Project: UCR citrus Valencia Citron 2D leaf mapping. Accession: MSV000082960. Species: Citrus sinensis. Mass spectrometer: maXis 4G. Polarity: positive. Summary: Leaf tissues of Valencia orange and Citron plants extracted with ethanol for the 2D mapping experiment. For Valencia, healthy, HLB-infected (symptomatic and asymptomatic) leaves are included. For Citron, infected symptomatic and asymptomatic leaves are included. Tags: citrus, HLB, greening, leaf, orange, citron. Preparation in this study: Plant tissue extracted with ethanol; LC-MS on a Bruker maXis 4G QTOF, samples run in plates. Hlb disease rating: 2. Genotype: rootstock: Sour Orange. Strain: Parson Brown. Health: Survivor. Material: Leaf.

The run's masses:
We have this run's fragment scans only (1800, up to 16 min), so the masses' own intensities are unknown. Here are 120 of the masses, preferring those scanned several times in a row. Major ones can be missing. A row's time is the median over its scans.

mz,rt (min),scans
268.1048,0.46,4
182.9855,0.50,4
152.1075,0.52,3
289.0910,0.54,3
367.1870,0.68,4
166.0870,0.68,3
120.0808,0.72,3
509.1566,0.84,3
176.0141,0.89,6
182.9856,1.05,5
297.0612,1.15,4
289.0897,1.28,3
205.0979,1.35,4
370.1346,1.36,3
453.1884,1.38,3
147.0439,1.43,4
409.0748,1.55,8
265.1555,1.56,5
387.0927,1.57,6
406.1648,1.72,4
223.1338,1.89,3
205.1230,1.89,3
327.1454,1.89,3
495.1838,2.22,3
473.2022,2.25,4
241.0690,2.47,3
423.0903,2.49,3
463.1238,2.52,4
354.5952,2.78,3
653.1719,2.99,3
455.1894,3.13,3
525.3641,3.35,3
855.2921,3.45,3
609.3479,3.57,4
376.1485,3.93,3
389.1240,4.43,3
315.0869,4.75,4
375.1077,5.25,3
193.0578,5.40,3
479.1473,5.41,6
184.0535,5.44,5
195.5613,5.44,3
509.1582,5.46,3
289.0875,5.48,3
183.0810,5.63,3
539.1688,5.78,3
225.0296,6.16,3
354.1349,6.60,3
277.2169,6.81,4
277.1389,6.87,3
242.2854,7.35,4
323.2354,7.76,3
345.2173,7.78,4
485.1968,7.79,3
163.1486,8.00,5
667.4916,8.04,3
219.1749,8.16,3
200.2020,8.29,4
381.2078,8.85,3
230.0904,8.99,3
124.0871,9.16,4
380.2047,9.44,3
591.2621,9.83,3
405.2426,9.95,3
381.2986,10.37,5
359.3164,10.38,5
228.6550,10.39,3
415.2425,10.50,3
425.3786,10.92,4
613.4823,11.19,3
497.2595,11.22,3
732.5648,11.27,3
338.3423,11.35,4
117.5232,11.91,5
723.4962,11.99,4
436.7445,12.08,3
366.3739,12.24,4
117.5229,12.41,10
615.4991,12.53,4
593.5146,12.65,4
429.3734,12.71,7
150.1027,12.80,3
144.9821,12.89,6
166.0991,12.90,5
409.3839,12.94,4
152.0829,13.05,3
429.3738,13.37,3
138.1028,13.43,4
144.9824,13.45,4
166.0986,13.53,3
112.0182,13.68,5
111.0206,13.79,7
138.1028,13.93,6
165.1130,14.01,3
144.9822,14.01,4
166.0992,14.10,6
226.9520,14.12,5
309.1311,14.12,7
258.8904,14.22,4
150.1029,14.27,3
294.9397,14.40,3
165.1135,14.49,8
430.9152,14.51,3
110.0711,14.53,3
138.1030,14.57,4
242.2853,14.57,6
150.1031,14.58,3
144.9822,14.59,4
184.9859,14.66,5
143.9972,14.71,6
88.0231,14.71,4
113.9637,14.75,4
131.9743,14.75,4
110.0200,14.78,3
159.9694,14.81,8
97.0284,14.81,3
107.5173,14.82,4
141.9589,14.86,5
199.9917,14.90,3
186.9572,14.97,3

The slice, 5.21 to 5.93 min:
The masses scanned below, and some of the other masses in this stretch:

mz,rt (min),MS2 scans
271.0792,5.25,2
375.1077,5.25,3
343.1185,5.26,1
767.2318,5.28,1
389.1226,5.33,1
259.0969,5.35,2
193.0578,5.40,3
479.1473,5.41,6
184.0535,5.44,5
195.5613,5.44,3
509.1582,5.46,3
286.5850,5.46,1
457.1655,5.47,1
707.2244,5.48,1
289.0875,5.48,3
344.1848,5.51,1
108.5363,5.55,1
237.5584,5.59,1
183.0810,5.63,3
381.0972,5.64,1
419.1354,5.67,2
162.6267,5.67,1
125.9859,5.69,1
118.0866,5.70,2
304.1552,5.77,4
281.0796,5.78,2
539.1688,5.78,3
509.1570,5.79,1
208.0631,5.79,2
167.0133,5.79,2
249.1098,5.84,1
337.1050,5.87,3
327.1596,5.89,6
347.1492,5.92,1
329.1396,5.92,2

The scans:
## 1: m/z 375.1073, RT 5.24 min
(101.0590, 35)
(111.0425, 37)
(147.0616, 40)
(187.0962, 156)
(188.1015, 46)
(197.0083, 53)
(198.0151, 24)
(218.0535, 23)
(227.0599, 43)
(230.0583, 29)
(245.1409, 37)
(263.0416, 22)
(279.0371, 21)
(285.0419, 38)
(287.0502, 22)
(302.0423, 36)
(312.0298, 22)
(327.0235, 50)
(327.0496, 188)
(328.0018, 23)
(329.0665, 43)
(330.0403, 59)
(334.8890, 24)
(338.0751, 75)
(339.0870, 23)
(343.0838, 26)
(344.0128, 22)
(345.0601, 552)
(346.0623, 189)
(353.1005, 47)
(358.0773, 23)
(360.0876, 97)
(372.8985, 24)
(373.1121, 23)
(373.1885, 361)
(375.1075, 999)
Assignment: Likely formula C19H18O8 ([M+H]+, ion C19H19O8+).

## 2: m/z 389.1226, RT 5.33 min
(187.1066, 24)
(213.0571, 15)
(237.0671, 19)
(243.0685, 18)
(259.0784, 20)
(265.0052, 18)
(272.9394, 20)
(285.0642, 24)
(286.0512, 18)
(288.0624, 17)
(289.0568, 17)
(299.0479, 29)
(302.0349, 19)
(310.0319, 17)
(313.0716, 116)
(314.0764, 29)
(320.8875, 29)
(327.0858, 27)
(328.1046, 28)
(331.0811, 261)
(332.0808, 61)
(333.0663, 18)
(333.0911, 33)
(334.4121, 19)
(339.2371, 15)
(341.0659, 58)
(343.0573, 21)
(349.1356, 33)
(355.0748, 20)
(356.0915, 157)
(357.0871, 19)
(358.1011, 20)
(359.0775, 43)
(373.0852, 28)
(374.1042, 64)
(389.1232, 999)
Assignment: Likely Artemetin, COc1ccc(-c2oc3cc(OC)c(OC)c(O)c3c(=O)c2OC)cc1OC or a close isomer (C20H20O8, [M+H]+). Class: Flavonoids.
Annotated peaks:
m/z 313.0716 C17H13O6+ (C3H8O2 lost)
m/z 327.0858 C18H15O6+ (C2H6O2 lost)
m/z 331.0811 C17H15O7+ (C3H6O lost)
m/z 341.0659 C18H13O7+
m/z 359.0775 C18H15O8+ (C2H6 lost)
m/z 389.1232 C20H21O8+ (precursor)
Structure candidates for C20H20O8 [M+H]+, most likely first:
Artemetin, COc1ccc(-c2oc3cc(OC)c(OC)c(O)c3c(=O)c2OC)cc1OC, p=0.31
5-Hydroxyauranetin, COc1ccc(-c2oc3c(OC)c(OC)c(OC)c(O)c3c(=O)c2OC)cc1, p=0.05
COc1cc(OC)cc(-c2oc3cc(OC)c(O)c(OC)c3c(=O)c2OC)c1, p=0.04
other, p=0.60

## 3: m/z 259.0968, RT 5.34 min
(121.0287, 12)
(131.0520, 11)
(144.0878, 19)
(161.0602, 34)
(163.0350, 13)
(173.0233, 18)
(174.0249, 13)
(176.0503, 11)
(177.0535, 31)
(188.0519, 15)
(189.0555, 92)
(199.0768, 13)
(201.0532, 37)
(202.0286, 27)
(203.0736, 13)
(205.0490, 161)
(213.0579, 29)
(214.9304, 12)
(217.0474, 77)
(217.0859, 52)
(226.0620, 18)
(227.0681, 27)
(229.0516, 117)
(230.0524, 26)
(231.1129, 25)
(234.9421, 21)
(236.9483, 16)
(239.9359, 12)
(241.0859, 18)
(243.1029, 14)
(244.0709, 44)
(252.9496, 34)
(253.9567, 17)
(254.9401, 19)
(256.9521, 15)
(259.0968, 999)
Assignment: Likely formula C15H14O4 ([M+H]+, ion C15H15O4+).
Annotated peaks:
m/z 121.0287 C7H5O2+ (C8H10O2 lost)
m/z 161.0602 C10H9O2+ (C5H6O2 lost)
m/z 177.0535 C10H9O3+ (C5H6O lost)
m/z 189.0555 C11H9O3+ (C4H6O lost)
m/z 199.0768 C13H11O2+ (C2H4O2 lost)
m/z 201.0532 C12H9O3+ (C3H6O lost)
m/z 205.0490 C11H9O4+ (C4H6 lost)
m/z 217.0474 C12H9O4+ (C3H6 lost)
m/z 217.0859 C13H13O3+ (C2H2O lost)
m/z 227.0681 C14H11O3+ (CH4O lost)
m/z 241.0859 C15H13O3+ (H2O lost)
m/z 259.0968 C15H15O4+ (precursor)

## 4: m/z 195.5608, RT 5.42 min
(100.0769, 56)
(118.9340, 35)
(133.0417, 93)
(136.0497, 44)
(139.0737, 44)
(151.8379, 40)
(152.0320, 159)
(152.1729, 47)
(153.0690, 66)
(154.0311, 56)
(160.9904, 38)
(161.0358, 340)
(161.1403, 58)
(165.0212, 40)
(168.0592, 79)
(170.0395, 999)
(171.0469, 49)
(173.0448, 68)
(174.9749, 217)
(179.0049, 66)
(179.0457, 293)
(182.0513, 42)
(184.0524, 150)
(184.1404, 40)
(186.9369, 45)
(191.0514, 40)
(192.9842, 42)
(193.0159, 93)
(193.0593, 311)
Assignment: Unknown.

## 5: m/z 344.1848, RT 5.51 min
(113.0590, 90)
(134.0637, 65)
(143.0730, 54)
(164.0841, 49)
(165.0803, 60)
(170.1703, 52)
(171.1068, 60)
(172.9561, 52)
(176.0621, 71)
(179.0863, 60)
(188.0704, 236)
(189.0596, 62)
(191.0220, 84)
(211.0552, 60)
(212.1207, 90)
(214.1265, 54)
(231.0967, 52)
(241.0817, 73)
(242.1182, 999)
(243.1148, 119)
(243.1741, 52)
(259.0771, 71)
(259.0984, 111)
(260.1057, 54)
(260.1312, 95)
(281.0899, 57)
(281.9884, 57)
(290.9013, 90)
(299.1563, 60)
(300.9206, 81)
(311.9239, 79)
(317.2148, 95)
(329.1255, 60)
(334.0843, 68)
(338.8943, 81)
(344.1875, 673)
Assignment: Tentative composition C20H26NO4+.
Annotated peaks:
m/z 113.0590 C6H9O2+
m/z 179.0863 C14H11+ (C6H15NO4 lost)
m/z 188.0704 C11H10NO2+ (C9H16O2 lost)
m/z 242.1182 C15H16NO2+ (C5H10O2 lost)
m/z 243.1148 C19H15+
m/z 243.1741 C17H23O+ (C3H3NO3 lost)
m/z 260.1057 C18H14NO+
m/z 344.1875 C20H26NO4+ (precursor)

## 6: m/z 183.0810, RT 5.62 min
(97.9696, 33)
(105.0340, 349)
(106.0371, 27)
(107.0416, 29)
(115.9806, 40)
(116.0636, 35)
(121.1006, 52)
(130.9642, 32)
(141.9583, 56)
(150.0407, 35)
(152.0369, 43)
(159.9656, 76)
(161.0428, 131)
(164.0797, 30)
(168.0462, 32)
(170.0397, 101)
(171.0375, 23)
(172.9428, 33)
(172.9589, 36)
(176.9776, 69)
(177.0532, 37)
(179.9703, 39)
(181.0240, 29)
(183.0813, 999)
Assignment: Tentatively Benzophenone, O=C(c1ccccc1)c1ccccc1 or a related isomer (C13H10O, [M+H]+).

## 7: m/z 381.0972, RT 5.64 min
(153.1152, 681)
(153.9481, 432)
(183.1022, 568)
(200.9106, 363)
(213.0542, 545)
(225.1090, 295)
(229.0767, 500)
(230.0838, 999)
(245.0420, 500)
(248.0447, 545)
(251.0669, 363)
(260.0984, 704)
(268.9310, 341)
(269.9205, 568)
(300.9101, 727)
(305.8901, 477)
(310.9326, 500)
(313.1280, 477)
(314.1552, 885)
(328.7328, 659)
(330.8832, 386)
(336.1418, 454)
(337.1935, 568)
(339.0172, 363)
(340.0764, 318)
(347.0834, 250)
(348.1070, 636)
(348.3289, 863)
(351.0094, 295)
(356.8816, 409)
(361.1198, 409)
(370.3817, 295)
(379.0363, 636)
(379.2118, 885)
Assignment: Tentative composition C19H18NaO7+. This scan alone may not settle the call. Much of the strong signal is not assigned to this ion.

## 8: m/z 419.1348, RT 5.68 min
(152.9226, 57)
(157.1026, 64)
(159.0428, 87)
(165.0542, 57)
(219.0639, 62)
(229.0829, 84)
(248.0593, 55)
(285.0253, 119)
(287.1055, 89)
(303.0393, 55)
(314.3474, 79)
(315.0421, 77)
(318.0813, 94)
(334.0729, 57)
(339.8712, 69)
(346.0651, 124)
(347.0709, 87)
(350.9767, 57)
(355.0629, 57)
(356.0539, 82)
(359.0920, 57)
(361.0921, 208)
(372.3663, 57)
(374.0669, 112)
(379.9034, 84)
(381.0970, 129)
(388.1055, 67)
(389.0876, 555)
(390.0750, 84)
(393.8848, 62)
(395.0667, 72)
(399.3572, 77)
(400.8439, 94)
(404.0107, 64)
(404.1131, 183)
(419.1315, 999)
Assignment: Tentative composition C21H23O9+.

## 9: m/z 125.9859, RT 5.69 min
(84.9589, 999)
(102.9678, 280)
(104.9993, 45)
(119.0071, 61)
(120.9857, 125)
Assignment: Probably not a sample metabolite as such: calcium adduct ion, CaC3H4NO2+.

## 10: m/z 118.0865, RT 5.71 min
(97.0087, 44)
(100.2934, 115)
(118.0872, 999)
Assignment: Tentative composition C5H12NO2+. This scan alone may not settle the call.

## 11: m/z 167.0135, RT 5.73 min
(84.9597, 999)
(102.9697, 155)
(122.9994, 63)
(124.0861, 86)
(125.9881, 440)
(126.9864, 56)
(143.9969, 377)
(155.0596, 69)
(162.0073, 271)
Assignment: Probably not a sample metabolite as such: manganese adduct ion, MnC6H10NO+.

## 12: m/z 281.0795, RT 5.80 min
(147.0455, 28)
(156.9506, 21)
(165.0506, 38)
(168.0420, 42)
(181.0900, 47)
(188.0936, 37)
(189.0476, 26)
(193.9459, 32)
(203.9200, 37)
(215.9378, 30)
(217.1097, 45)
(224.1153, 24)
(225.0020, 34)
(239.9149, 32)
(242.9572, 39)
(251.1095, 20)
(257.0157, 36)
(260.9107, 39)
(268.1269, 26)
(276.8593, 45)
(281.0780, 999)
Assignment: Tentative composition C15H14NaO4+. This scan alone may not settle the call.

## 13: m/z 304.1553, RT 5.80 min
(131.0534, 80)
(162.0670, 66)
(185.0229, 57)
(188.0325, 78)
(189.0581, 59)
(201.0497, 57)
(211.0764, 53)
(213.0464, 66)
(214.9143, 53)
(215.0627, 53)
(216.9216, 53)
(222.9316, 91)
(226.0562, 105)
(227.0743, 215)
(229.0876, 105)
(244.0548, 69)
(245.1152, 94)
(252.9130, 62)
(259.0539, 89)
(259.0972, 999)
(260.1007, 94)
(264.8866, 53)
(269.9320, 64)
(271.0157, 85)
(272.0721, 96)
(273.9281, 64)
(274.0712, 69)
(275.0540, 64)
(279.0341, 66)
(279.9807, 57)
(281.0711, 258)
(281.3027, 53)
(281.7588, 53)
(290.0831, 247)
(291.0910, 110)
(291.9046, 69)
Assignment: Tentative composition C17H22NO4+. This scan alone may not settle the call.
Annotated peaks:
m/z 188.0325 C10H6NO3+ (C7H16O lost)
m/z 211.0764 C14H11O2+
m/z 229.0876 C14H13O3+ (C3H9NO lost)
m/z 245.1152 C15H17O3+ (C2H5NO lost)
m/z 259.0972 C15H15O4+ (C2H7N lost)

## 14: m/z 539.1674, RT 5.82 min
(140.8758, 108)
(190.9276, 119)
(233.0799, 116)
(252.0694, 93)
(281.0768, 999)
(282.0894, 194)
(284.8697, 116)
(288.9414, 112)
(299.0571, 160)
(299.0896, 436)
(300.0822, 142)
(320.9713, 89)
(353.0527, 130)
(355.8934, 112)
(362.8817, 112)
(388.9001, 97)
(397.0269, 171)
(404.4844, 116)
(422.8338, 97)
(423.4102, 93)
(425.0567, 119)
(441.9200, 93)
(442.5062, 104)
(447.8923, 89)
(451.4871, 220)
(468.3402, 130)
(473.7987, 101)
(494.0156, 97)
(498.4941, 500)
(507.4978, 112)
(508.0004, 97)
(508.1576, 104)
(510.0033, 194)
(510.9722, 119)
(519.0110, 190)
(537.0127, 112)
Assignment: Tentative composition C30H28NaO8+. This scan alone may not settle the call. Much of the strong signal is not assigned to this ion.

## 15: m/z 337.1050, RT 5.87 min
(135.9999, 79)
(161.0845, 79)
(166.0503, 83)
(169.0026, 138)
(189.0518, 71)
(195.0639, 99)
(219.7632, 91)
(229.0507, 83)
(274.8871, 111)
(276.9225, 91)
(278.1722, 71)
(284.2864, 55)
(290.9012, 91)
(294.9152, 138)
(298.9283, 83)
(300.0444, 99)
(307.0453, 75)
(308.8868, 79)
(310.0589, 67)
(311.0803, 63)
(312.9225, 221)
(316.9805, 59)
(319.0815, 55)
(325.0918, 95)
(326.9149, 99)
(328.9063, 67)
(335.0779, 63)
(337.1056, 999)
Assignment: Tentative composition C18H18NaO5+. This ion alone may not settle the call.

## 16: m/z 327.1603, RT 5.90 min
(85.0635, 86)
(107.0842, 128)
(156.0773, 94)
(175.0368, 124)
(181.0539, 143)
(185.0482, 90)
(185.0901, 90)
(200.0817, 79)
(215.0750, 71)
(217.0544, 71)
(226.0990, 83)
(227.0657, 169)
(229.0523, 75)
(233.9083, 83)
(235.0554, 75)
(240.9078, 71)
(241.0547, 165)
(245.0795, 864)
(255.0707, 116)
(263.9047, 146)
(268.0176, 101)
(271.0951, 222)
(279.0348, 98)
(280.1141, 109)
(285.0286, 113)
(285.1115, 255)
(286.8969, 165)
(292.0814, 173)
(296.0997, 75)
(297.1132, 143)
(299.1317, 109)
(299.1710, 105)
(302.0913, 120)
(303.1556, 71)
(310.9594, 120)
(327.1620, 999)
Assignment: Tentative composition C20H23O4+. This scan alone may not settle the call.

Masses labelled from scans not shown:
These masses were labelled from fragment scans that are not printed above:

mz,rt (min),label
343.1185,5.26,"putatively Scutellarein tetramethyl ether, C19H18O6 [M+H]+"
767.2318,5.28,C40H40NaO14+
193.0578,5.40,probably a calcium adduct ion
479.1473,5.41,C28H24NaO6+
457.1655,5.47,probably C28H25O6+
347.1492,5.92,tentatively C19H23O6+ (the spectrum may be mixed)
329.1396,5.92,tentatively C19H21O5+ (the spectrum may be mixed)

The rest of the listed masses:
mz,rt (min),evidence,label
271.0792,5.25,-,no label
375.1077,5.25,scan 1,probably C19H18O8 [M+H]+
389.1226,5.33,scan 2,"likely Artemetin or an isomer, C20H20O8 [M+H]+"
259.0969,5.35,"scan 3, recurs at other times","probably C15H14O4 [M+H]+ (perhaps background, or a peak's tail)"
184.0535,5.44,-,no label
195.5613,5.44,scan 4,no label
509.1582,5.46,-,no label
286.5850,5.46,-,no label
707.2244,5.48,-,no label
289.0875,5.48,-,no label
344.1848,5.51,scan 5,tentatively C20H26NO4+
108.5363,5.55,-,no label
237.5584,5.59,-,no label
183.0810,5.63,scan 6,"tentatively Benzophenone or an isomer, C13H10O [M+H]+, usually a lab contaminant"
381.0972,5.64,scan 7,tentatively C19H18NaO7+ (the spectrum may be mixed)
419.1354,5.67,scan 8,tentatively C21H23O9+
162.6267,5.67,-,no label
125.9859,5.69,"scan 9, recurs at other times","probably a calcium adduct ion (perhaps background, or a peak's tail)"
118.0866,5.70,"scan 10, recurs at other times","tentatively C5H12NO2+ (perhaps background, or a peak's tail)"
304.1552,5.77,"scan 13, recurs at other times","tentatively C17H22NO4+ (perhaps background, or a peak's tail)"
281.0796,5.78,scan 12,tentatively C15H14NaO4+
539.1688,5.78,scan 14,tentatively C30H28NaO8+ (the spectrum may be mixed)
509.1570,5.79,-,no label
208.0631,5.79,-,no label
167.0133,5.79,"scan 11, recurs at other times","probably a manganese adduct ion (perhaps background, or a peak's tail)"
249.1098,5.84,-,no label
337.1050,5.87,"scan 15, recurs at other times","tentatively C18H18NaO5+ (perhaps background, or a peak's tail)"
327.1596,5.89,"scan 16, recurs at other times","tentatively C20H23O4+ (perhaps background, or a peak's tail)"